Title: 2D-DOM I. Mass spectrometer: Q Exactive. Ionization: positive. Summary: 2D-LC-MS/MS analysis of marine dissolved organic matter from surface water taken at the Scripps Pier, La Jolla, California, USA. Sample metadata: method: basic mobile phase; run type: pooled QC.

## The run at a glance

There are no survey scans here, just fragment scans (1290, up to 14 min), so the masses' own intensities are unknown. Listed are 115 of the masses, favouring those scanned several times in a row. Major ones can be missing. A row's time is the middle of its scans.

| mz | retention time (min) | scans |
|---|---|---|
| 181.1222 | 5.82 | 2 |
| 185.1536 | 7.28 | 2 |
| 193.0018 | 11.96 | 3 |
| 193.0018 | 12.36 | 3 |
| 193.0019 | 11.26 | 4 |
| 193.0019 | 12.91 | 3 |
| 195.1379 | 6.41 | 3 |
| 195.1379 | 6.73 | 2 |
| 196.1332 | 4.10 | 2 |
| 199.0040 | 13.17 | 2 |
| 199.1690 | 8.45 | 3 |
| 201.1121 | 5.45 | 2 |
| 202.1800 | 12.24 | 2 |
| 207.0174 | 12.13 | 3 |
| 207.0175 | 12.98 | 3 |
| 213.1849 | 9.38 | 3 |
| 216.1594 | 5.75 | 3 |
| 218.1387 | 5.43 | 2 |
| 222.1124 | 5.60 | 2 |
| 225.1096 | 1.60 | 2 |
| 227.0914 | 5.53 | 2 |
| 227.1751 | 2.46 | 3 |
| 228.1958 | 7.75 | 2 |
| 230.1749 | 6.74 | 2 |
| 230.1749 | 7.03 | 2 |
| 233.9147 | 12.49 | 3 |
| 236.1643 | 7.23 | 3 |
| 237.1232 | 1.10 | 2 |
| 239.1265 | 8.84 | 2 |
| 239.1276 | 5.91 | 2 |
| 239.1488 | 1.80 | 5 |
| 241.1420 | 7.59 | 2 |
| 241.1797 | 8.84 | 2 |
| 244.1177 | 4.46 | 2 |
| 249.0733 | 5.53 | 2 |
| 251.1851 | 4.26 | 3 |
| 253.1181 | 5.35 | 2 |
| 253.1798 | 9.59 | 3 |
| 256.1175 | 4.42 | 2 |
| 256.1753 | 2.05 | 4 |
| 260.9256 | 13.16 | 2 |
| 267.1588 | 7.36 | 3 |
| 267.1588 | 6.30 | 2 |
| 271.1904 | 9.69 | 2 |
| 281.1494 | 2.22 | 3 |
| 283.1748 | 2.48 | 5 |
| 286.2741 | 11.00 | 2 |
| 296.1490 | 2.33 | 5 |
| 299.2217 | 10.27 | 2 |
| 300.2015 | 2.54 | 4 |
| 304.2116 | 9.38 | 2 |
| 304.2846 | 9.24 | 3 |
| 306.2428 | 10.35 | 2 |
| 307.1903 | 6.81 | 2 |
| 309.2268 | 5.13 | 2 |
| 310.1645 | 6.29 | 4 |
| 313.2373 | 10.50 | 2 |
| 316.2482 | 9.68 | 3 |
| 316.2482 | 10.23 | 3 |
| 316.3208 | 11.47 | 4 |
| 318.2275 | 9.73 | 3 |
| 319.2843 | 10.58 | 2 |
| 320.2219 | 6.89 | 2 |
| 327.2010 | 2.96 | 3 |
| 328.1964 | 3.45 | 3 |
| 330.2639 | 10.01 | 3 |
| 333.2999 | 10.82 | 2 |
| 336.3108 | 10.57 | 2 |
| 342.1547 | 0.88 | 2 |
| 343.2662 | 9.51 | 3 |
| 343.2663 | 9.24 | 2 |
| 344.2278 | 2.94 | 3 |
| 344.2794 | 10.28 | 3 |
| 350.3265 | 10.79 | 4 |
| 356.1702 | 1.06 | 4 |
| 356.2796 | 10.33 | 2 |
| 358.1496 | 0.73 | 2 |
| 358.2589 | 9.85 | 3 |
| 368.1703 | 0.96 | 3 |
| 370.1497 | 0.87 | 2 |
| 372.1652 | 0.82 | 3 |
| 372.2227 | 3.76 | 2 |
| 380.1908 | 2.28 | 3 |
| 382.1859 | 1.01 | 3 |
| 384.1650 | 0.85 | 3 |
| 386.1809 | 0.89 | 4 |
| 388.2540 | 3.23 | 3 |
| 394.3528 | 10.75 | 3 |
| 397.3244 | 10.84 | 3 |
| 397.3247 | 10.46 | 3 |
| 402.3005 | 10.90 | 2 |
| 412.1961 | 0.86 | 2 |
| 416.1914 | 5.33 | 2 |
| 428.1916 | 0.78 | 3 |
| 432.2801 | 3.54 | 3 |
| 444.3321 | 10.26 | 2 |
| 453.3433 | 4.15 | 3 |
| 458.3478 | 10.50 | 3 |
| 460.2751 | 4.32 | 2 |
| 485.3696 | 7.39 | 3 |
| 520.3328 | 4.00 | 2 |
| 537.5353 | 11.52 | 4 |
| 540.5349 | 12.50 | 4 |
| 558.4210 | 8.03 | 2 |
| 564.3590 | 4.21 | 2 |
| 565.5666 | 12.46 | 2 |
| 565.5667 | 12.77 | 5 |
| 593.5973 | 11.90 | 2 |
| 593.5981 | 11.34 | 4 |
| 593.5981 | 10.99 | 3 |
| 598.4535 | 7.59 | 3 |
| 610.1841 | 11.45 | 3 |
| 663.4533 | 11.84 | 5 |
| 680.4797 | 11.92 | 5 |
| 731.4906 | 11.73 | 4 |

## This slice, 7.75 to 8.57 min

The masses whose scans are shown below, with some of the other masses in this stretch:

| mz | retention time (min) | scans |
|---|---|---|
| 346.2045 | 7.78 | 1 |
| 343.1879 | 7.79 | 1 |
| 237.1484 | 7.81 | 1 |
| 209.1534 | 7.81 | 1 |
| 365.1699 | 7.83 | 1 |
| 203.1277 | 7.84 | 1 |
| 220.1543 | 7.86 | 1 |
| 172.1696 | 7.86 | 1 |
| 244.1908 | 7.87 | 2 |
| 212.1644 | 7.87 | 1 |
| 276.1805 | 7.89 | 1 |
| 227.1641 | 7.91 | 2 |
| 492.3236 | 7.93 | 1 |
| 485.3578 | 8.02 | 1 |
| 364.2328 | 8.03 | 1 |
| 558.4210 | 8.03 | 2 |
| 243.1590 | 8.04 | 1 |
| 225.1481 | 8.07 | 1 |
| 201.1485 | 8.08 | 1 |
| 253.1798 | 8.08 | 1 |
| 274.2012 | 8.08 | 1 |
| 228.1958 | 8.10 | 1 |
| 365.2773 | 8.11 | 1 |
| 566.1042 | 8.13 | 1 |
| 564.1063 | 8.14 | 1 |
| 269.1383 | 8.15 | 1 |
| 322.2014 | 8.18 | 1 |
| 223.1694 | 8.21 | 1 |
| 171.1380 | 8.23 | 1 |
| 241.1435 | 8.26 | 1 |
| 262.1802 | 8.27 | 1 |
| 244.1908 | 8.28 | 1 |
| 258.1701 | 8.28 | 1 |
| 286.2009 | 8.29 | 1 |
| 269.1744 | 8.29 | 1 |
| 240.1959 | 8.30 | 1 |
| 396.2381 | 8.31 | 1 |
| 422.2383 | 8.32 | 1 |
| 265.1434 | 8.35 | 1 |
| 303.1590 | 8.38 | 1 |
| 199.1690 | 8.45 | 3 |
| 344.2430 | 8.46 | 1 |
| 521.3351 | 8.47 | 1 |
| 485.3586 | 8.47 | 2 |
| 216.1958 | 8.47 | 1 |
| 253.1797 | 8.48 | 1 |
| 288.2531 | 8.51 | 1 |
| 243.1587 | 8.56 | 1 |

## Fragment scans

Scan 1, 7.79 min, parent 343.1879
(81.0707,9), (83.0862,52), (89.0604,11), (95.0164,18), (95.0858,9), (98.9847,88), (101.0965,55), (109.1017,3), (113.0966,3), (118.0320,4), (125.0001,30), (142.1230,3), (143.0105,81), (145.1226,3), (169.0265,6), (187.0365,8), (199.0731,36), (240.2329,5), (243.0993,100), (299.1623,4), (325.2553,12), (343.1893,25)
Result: [M+H]+ of C14H31O7P; best candidate, uncertain: bis(2-butoxyethyl) 2-hydroxyethyl phosphate, CCCCOCCOP(=O)(OCCO)OCCOCCCC. (p = 0.63). Likely class: Organic phosphoric acids and derivatives.
Ranked candidates for C14H31O7P [M+H]+:
bis(2-butoxyethyl) 2-hydroxyethyl phosphate, CCCCOCCOP(=O)(OCCO)OCCOCCCC: 0.63
CCCCOCCOCCOP(=O)(O)OCCOCCCC (in silico): 0.05
something else: 0.32
Assigned peaks:
81.0707: C6H9+
83.0862: C6H11+
89.0604: C4H9O2+
95.0858: C7H11+
98.9847: H4O4P+
101.0965: C6H13O+
125.0001: C2H6O4P+
143.0105: C2H8O5P+
169.0265: C4H10O5P+ (C10H22O2 lost)
187.0365: C4H12O6P+ (C10H20O lost)
199.0731: C6H16O5P+ (C8H16O2 lost)
243.0993: C8H20O6P+ (C6H12O lost)
299.1623: C12H28O6P+ (C2H4O lost)
343.1893: C14H32O7P+ precursor

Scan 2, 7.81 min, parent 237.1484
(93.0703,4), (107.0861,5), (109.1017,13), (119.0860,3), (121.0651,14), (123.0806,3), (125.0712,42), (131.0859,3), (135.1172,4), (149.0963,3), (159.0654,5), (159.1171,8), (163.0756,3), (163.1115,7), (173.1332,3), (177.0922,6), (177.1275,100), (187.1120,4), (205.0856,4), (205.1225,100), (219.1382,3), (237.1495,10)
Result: Ion C14H21O3+, likely [M+H]+ of C14H20O3; structure open. (p = 0.89).
Assigned peaks:
107.0861: C8H11+ (C6H10O3 lost)
109.1017: C8H13+ (C6H8O3 lost)
121.0651: C8H9O+ (C6H12O2 lost)
135.1172: C10H15+ (C4H6O3 lost)
159.1171: C12H15+ (C2H6O3 lost)
163.1115: C11H15O+ (C3H6O2 lost)
177.0922: C11H13O2+ (C3H8O lost)
177.1275: C12H17O+ (C2H4O2 lost)
205.1225: C13H17O2+ (CH4O lost)
237.1495: C14H21O3+ precursor

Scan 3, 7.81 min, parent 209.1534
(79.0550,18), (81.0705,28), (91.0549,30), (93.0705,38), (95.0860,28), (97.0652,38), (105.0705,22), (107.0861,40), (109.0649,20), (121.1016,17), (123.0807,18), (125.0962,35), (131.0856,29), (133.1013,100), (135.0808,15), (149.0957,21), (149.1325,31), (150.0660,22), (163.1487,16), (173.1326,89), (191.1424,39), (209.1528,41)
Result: Composition C13H21O2+; not identified further. May be an in-source fragment. (p = 1.00).
Assigned peaks:
79.0550: C6H7+ (C7H14O2 lost)
81.0705: C6H9+ (C7H12O2 lost)
91.0549: C7H7+ (C6H14O2 lost)
93.0705: C7H9+ (C6H12O2 lost)
95.0860: C7H11+ (C6H10O2 lost)
97.0652: C6H9O+ (C7H12O lost)
105.0705: C8H9+ (C5H12O2 lost)
107.0861: C8H11+ (C5H10O2 lost)
109.0649: C7H9O+ (C6H12O lost)
121.1016: C9H13+ (C4H8O2 lost)
123.0807: C8H11O+ (C5H10O lost)
125.0962: C8H13O+ (C5H8O lost)
131.0856: C10H11+
133.1013: C10H13+ (C3H8O2 lost)
135.0808: C9H11O+ (C4H10O lost)
149.0957: C10H13O+ (C3H8O lost)
149.1325: C11H17+ (C2H4O2 lost)
163.1487: C12H19+ (CH2O2 lost)
173.1326: C13H17+ (2 H2O lost)
209.1528: C13H21O2+ precursor

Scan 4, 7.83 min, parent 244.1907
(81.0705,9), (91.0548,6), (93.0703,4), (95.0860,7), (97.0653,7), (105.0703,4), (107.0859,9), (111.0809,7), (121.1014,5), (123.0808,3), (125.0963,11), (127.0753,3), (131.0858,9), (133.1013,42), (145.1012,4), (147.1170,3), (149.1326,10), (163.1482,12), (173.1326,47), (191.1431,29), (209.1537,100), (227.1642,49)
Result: Composition C13H26NO3+; not identified further. (p = 1.00).
Assigned peaks:
81.0705: C6H9+ (C7H17NO3 lost)
91.0548: C7H7+
93.0703: C7H9+
95.0860: C7H11+ (C6H15NO3 lost)
97.0653: C6H9O+ (C7H17NO2 lost)
105.0703: C8H9+
107.0859: C8H11+
111.0809: C7H11O+ (C6H15NO2 lost)
121.1014: C9H13+
125.0963: C8H13O+ (C5H13NO2 lost)
131.0858: C10H11+
133.1013: C10H13+
145.1012: C11H13+
149.1326: C11H17+
163.1482: C12H19+
173.1326: C13H17+
191.1431: C13H19O+ (2 H2O + NH3 lost)
209.1537: C13H21O2+ (H2O + NH3 lost)
227.1642: C13H23O3+ (NH3 lost)

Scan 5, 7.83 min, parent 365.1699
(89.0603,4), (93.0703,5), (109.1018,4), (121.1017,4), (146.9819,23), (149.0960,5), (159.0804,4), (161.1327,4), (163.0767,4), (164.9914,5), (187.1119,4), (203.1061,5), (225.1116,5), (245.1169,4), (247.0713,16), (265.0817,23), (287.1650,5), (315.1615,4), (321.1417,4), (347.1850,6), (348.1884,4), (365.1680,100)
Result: Comes out with scan 1, and the two masses fit one molecule, C14H31O7P, as [M+H]+ there and [M+Na]+ here. From this scan alone: Fragments with one fitting formula: 161.1327 C12H17+, 159.0804 C11H11O+, 149.0960 C10H13O+, 121.1017 C9H13+, 109.1018 C8H13+, 93.0703 C7H9+, 89.0603 C4H9O2+. Often a marker: 89.0603 (polyethylene glycol unit); isomers are possible.

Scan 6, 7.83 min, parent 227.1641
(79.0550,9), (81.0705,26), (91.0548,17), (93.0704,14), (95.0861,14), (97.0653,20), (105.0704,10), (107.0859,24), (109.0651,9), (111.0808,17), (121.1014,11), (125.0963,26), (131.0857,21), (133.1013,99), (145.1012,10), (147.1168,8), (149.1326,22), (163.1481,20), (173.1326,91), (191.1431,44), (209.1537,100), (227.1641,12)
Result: Composition C13H23O3+; not identified further. (p = 1.00).
Assigned peaks:
79.0550: C6H7+ (C7H16O3 lost)
81.0705: C6H9+ (C7H14O3 lost)
91.0548: C7H7+
93.0704: C7H9+ (C6H14O3 lost)
95.0861: C7H11+ (C6H12O3 lost)
97.0653: C6H9O+ (C7H14O2 lost)
105.0704: C8H9+
107.0859: C8H11+ (C5H12O3 lost)
109.0651: C7H9O+ (C6H14O2 lost)
111.0808: C7H11O+ (C6H12O2 lost)
121.1014: C9H13+ (C4H10O3 lost)
125.0963: C8H13O+ (C5H10O2 lost)
131.0857: C10H11+
133.1013: C10H13+
145.1012: C11H13+
147.1168: C11H15+
149.1326: C11H17+ (C2H6O3 lost)
163.1481: C12H19+ (CH2O2 + H2O lost)
173.1326: C13H17+ (3 H2O lost)
191.1431: C13H19O+ (2 H2O lost)
209.1537: C13H21O2+ (H2O lost)
227.1641: C13H23O3+ precursor

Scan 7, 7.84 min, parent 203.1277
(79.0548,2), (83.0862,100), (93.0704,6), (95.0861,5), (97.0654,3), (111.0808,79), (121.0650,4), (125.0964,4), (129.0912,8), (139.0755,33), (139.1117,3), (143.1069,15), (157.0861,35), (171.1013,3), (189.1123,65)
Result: Ion C10H19O4+, likely [M+H]+ of C10H18O4; structure open. (p = 0.99). Likely class: Fatty Acyls.
Ranked candidates for C10H18O4 [M+H]+:
8-ethoxy-8-oxooctanoic acid, CCOC(=O)CCCCCCC(=O)O: 0.18
Dimethyl suberate, COC(=O)CCCCCCC(=O)OC: 0.13
Sebacic acid, O=C(O)CCCCCCCCC(=O)O: 0.09
COC(=O)CCCCCCCC(=O)O: 0.08
something else: 0.52
Assigned peaks:
83.0862: C6H11+ (C4H8O4 lost)
93.0704: C7H9+
95.0861: C7H11+ (C3H8O4 lost)
111.0808: C7H11O+ (C3H8O3 lost)
129.0912: C7H13O2+ (C3H6O2 lost)
139.0755: C8H11O2+
143.1069: C8H15O2+ (C2H4O2 lost)
157.0861: C8H13O3+ (C2H6O lost)
189.1123: C9H17O4+ (CH2 lost)

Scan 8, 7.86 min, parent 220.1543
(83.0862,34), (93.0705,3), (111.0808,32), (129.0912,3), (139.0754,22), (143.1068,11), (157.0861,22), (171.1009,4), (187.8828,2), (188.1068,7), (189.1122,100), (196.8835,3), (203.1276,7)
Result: Comes out with scan 7, and the two masses fit one molecule, C10H18O4, as [M+H]+ there and [M+NH4]+ here. So this ion is probably C10H22NO4+.
Ranked candidates for C10H18O4 [M+NH4]+:
Dimethyl suberate, COC(=O)CCCCCCC(=O)OC: 0.43
COC(=O)CCCCCCCC(=O)O: 0.04
Sebacic acid, O=C(O)CCCCCCCCC(=O)O: 0.03
something else: 0.50
Assigned peaks:
83.0862: C6H11+ (C4H11NO4 lost)
111.0808: C7H11O+
139.0754: C8H11O2+
143.1068: C8H15O2+ (C2H7NO2 lost)
157.0861: C8H13O3+
189.1122: C9H17O4+ (CH5N lost)
203.1276: C10H19O4+ (NH3 lost)

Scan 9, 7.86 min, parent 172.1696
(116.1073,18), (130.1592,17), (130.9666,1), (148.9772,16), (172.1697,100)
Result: Ion C10H22NO+, likely [M+H]+ of C10H21NO; structure open. (p = 0.95). Likely class: Carboxylic acids and derivatives.
Ranked candidates for C10H21NO [M+H]+:
N,N-Dibutylacetamide, CCCCN(CCCC)C(C)=O: 0.17
something else: 0.83
Assigned peaks:
116.1073: C6H14NO+ (C4H8 lost)
130.1592: C8H20N+ (C2H2O lost)
172.1697: C10H22NO+ precursor

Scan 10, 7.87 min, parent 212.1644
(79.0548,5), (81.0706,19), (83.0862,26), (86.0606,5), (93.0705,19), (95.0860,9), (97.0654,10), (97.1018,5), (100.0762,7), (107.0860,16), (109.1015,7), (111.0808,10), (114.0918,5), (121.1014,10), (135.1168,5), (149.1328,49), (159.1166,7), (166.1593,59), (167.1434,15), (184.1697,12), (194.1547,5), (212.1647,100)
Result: Composition C12H22NO2+; not identified further. (p = 1.00).
Assigned peaks:
79.0548: C6H7+ (C6H15NO2 lost)
81.0706: C6H9+ (C6H13NO2 lost)
83.0862: C6H11+ (C6H11NO2 lost)
86.0606: C4H8NO+ (C8H14O lost)
93.0705: C7H9+ (C5H13NO2 lost)
95.0860: C7H11+ (C5H11NO2 lost)
97.0654: C6H9O+ (C6H13NO lost)
97.1018: C7H13+ (C5H9NO2 lost)
100.0762: C5H10NO+ (C7H12O lost)
107.0860: C8H11+ (C4H11NO2 lost)
109.1015: C8H13+ (C4H9NO2 lost)
111.0808: C7H11O+ (C5H11NO lost)
114.0918: C6H12NO+ (C6H10O lost)
121.1014: C9H13+ (C3H9NO2 lost)
135.1168: C10H15+ (C2H7NO2 lost)
149.1328: C11H17+ (CH5NO2 lost)
159.1166: C12H15+ (2 H2O + NH3 lost)
166.1593: C11H20N+ (CH2O2 lost)
167.1434: C11H19O+ (CH3NO lost)
184.1697: C11H22NO+ (CO lost)
194.1547: C12H20NO+ (H2O lost)
212.1647: C12H22NO2+ precursor

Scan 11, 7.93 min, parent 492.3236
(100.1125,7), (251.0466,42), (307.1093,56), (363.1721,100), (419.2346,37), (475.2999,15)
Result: [M+NH4]+ of C28H43O4P; best candidate, uncertain: bis(2,4-ditert-butylphenyl) hydrogen phosphate, CC(C)(C)c1ccc(OP(=O)(O)Oc2ccc(C(C)(C)C)cc2C(C)(C)C)c(C(C)(C)C)c1. (p = 0.63). Likely class: Organic phosphoric acids and derivatives.
Ranked candidates for C28H43O4P [M+NH4]+:
bis(2,4-ditert-butylphenyl) hydrogen phosphate, CC(C)(C)c1ccc(OP(=O)(O)Oc2ccc(C(C)(C)C)cc2C(C)(C)C)c(C(C)(C)C)c1: 0.63
bis(2,6-ditert-butylphenyl) hydrogen phosphate, CC(C)(C)c1cccc(C(C)(C)C)c1OP(=O)(O)Oc1c(C(C)(C)C)cccc1C(C)(C)C: 0.04
bis(3,5-ditert-butylphenyl) hydrogen phosphate, CC(C)(C)c1cc(OP(=O)(O)Oc2cc(C(C)(C)C)cc(C(C)(C)C)c2)cc(C(C)(C)C)c1: 0.03
something else: 0.30
Assigned peaks:
251.0466: C12H12O4P+
307.1093: C16H20O4P+ (C12H27N lost)
363.1721: C20H28O4P+ (C8H19N lost)
419.2346: C24H36O4P+ (C4H11N lost)

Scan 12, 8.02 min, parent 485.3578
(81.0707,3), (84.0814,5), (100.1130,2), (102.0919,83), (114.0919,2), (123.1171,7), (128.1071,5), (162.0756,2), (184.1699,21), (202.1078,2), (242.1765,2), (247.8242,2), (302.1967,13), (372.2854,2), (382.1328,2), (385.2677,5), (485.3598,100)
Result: Tentatively CC1(C)CC(OC(=O)CCC(=O)OC2CC(C)(C)N(CCO)C(C)(C)C2)CC(C)(C)N1CCO or a related isomer (C26H48N2O6, [M+H]+). (p = 0.52). Likely class: Piperidines.
Ranked candidates for C26H48N2O6 [M+H]+:
CC1(C)CC(OC(=O)CCC(=O)OC2CC(C)(C)N(CCO)C(C)(C)C2)CC(C)(C)N1CCO: 0.41
CCON1C(C)(C)CC(OC(=O)CCC(=O)OC2CC(C)(C)N(OCC)C(C)(C)C2)CC1(C)C: 0.04
something else: 0.55
Assigned peaks:
84.0814: C5H10N+
102.0919: C5H12NO+
123.1171: C9H15+
128.1071: C7H14NO+
184.1699: C11H22NO+
302.1967: C15H28NO5+ (C11H21NO lost)
485.3598: C26H49N2O6+ precursor

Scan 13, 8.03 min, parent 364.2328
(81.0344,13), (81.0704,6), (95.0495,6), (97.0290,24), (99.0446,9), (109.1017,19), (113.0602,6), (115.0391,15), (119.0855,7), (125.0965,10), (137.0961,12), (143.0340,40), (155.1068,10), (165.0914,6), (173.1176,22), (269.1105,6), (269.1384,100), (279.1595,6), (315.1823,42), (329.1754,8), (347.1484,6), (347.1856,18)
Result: Tentative composition C17H34NO7+. (p = 0.65).
Assigned peaks:
81.0344: C5H5O+
81.0704: C6H9+
95.0495: C6H7O+
97.0290: C5H5O2+
99.0446: C5H7O2+
109.1017: C8H13+
113.0602: C6H9O2+
115.0391: C5H7O3+
119.0855: C9H11+
125.0965: C8H13O+
137.0961: C9H13O+
143.0340: C6H7O4+
155.1068: C9H15O2+
165.0914: C10H13O2+
173.1176: C9H17O3+ (C8H17NO4 lost)
269.1384: C14H21O5+
279.1595: C16H23O4+

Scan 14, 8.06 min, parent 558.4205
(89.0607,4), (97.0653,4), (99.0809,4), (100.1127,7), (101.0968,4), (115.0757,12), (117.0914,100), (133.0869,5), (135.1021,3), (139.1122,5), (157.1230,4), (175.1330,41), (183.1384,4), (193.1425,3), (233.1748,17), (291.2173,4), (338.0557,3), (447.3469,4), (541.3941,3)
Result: [M+NH4]+ of C27H56O10; best candidate, uncertain: PPG (9), CC(O)COC(C)COC(C)COC(C)COC(C)COC(C)COC(C)COC(C)COC(C)CO. (p = 0.66). Likely class: Organooxygen compounds.
Ranked candidates for C27H56O10 [M+NH4]+:
PPG (9), CC(O)COC(C)COC(C)COC(C)COC(C)COC(C)COC(C)COC(C)COC(C)CO: 0.66
something else: 0.34
Assigned peaks:
89.0607: C4H9O2+
99.0809: C6H11O+
115.0757: C6H11O2+
117.0914: C6H13O2+
133.0869: C6H13O3+
139.1122: C9H15O+
175.1330: C9H19O3+
233.1748: C12H25O4+
291.2173: C15H31O5+

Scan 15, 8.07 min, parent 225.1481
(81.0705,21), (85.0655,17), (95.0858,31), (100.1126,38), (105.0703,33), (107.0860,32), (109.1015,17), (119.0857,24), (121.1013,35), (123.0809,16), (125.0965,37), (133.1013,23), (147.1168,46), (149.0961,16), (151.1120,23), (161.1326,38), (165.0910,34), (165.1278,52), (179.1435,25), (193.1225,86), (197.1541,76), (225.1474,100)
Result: Precursor loses CO to 197.1541, CH4O to 193.1225, C2H4O2 to 165.1278, CH2O2 + H2O to 161.1326. Fragments with one fitting formula: 165.1278 C11H17O+, 161.1326 C12H17+, 151.1120 C10H15O+, 149.0961 C10H13O+, 147.1168 C11H15+, 133.1013 C10H13+, 125.0965 C8H13O+, 123.0809 C8H11O+, 121.1013 C9H13+, 119.0857 C9H11+, 109.1015 C8H13+, 107.0860 C8H11+, 105.0703 C8H9+, 100.1126 C6H14N+, 95.0858 C7H11+, 81.0705 C6H9+.

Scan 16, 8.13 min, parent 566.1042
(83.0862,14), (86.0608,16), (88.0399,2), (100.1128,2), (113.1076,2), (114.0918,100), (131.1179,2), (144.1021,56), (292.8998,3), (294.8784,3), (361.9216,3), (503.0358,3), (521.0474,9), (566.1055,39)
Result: Fragments with one fitting formula: 144.1021 C7H14NO2+, 114.0918 C6H12NO+, 83.0862 C6H11+.

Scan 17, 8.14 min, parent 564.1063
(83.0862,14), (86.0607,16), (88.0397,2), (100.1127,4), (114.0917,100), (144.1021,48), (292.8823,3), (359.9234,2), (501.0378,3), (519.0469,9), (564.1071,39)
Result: Fragments with one fitting formula: 144.1021 C7H14NO2+, 114.0917 C6H12NO+, 86.0607 C4H8NO+, 83.0862 C6H11+.

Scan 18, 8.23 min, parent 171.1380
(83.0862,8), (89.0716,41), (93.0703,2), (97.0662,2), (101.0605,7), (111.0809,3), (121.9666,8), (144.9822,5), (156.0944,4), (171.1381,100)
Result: Ion C10H19O2+, likely [M+H]+ of C10H18O2; structure open.

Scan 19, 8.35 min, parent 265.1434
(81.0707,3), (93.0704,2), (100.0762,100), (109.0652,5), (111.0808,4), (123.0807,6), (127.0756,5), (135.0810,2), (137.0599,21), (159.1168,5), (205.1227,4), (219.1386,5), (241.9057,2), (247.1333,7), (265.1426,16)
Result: Composition C15H21O4+; not identified further. Some main peaks are unassigned, so the spectrum may be mixed.

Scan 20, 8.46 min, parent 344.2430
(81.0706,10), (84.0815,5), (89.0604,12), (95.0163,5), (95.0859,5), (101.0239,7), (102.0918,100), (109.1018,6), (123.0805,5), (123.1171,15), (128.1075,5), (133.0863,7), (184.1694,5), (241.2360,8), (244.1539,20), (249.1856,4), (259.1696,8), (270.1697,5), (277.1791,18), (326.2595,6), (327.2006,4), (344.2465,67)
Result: Formula candidates: C18H34NO5+ 0.64. The first would be C18H33NO5 as [M+H]+. Under C18H34NO5+: fragments: 270.1697 C14H24NO4+, 259.1696 C17H23O2+, 249.1856 C16H25O2+, 244.1539 C12H22NO4+, 184.1694 C11H22NO+, 128.1075 C7H14NO+, 123.1171 C9H15+, 123.0805 C8H11O+, 109.1018 C8H13+, 102.0918 C5H12NO+, 101.0239 C4H5O3+, 95.0859 C7H11+, 84.0815 C5H10N+, 81.0706 C6H9+.

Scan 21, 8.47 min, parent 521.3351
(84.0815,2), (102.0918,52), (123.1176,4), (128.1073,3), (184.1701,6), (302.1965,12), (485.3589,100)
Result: Precursor loses HCl to 485.3589. Fragments with one fitting formula: 102.0918 C5H12NO+.

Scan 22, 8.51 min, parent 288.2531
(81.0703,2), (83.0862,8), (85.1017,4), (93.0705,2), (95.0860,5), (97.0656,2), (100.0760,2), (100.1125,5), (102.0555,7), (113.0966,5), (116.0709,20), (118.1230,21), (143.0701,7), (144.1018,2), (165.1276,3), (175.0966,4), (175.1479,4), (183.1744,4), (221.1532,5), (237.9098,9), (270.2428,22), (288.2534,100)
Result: Tentative composition C16H34NO3+. This spectrum alone may not be enough to confirm it. (p = 0.58).
Assigned peaks:
81.0703: C6H9+
83.0862: C6H11+
85.1017: C6H13+
93.0705: C7H9+
95.0860: C7H11+
97.0656: C6H9O+
100.0760: C5H10NO+ (C11H24O2 lost)
100.1125: C6H14N+ (C10H20O3 lost)
102.0555: C4H8NO2+ (C12H26O lost)
113.0966: C7H13O+ (C9H21NO2 lost)
116.0709: C5H10NO2+ (C11H24O lost)
118.1230: C6H16NO+ (C10H18O2 lost)
143.0701: C7H11O3+
144.1018: C7H14NO2+ (C9H20O lost)
175.1479: C13H19+
183.1744: C12H23O+ (C4H11NO2 lost)
270.2428: C16H32NO2+ (H2O lost)
288.2534: C16H34NO3+ precursor

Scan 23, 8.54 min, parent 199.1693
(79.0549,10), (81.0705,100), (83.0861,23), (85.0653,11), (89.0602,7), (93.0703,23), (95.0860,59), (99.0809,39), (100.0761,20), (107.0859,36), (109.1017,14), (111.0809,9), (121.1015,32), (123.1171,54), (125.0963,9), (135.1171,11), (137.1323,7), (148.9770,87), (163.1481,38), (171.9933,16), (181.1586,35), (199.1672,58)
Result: Precursor loses H2O to 181.1586, 2 H2O to 163.1481. Fragments with one fitting formula: 137.1323 C10H17+, 125.0963 C8H13O+, 123.1171 C9H15+, 111.0809 C7H11O+, 109.1017 C8H13+, 99.0809 C6H11O+, 95.0860 C7H11+, 89.0602 C4H9O2+, 85.0653 C5H9O+, 83.0861 C6H11+, 81.0705 C6H9+.

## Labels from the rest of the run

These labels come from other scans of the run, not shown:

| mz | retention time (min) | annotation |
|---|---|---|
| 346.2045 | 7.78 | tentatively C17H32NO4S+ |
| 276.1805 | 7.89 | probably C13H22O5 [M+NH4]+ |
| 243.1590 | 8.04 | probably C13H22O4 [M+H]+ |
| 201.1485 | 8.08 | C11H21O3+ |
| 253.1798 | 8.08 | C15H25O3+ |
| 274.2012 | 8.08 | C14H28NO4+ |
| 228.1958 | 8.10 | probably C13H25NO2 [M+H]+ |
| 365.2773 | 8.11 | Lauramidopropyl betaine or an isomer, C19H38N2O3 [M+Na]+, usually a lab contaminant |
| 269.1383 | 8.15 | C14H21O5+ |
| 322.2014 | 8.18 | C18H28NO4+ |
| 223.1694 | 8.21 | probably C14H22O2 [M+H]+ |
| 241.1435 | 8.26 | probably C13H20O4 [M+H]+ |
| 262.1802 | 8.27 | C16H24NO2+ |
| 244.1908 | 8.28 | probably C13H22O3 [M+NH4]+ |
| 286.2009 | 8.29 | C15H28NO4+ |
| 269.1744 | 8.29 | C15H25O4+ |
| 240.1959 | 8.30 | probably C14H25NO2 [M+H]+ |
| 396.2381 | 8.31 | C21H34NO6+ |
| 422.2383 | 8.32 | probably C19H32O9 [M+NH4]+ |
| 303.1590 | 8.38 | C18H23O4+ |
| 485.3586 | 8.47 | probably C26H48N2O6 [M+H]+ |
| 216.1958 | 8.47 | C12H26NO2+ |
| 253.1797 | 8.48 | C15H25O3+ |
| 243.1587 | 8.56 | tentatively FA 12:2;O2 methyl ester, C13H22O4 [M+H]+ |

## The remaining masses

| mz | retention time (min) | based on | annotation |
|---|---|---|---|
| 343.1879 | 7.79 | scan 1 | tentatively bis(2-butoxyethyl) 2-hydroxyethyl phosphate, C14H31O7P [M+H]+, usually a lab contaminant |
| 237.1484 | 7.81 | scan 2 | probably C14H20O3 [M+H]+ |
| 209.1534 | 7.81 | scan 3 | C13H21O2+ |
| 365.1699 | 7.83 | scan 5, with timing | probably [M+Na]+ of the molecule that gives 343.1879 (tentatively bis(2-butoxyethyl) 2-hydroxyethyl phosphate), usually a lab contaminant |
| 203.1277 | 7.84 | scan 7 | probably C10H18O4 [M+H]+ |
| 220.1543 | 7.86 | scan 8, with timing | probably [M+NH4]+ of the molecule that gives 203.1277 (C10H18O4) |
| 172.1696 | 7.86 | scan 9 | probably C10H21NO [M+H]+ |
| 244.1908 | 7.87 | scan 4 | C13H26NO3+ |
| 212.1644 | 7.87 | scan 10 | C12H22NO2+ |
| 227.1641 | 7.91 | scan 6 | C13H23O3+ |
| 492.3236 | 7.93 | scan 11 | tentatively bis(2,4-ditert-butylphenyl) hydrogen phosphate, C28H43O4P [M+NH4]+, usually a lab contaminant |
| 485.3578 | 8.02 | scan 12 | tentatively CC1(C)CC(OC(=O)CCC(=O)OC2CC(C)(C)N(CCO)C(C)(C)C2)CC(C)(C)N1CCO or an isomer, C26H48N2O6 [M+H]+, usually a lab contaminant |
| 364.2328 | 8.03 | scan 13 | tentatively C17H34NO7+ |
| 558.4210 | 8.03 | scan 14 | tentatively PPG (9), C27H56O10 [M+NH4]+, usually a lab contaminant |
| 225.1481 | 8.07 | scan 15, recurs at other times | unknown (perhaps background, or a peak's tail) |
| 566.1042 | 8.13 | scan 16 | unknown |
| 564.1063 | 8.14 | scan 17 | unknown |
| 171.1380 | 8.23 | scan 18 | probably C10H18O2 [M+H]+ |
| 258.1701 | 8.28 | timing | probably [M+NH4]+ of the molecule that gives 241.1435 (C13H20O4) |
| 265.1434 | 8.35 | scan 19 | probably C15H21O4+ (the spectrum may be mixed) |
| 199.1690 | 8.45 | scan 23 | unknown |
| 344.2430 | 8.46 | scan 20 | unknown |
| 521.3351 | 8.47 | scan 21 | unknown |
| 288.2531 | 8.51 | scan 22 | tentatively C16H34NO3+ |

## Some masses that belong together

- At 7.79 min, 2 masses probably come from one molecule, tentatively bis(2-butoxyethyl) 2-hydroxyethyl phosphate (C14H31O7P), usually a lab contaminant: 343.1879 [M+H]+ and 365.1699 [M+Na]+.
- At 7.84 min, 2 masses probably come from one molecule, C10H18O4: 203.1277 [M+H]+ and 220.1543 [M+NH4]+.
- At 8.26 min, 2 masses probably come from one molecule, C13H20O4: 241.1435 [M+H]+ and 258.1701 [M+NH4]+.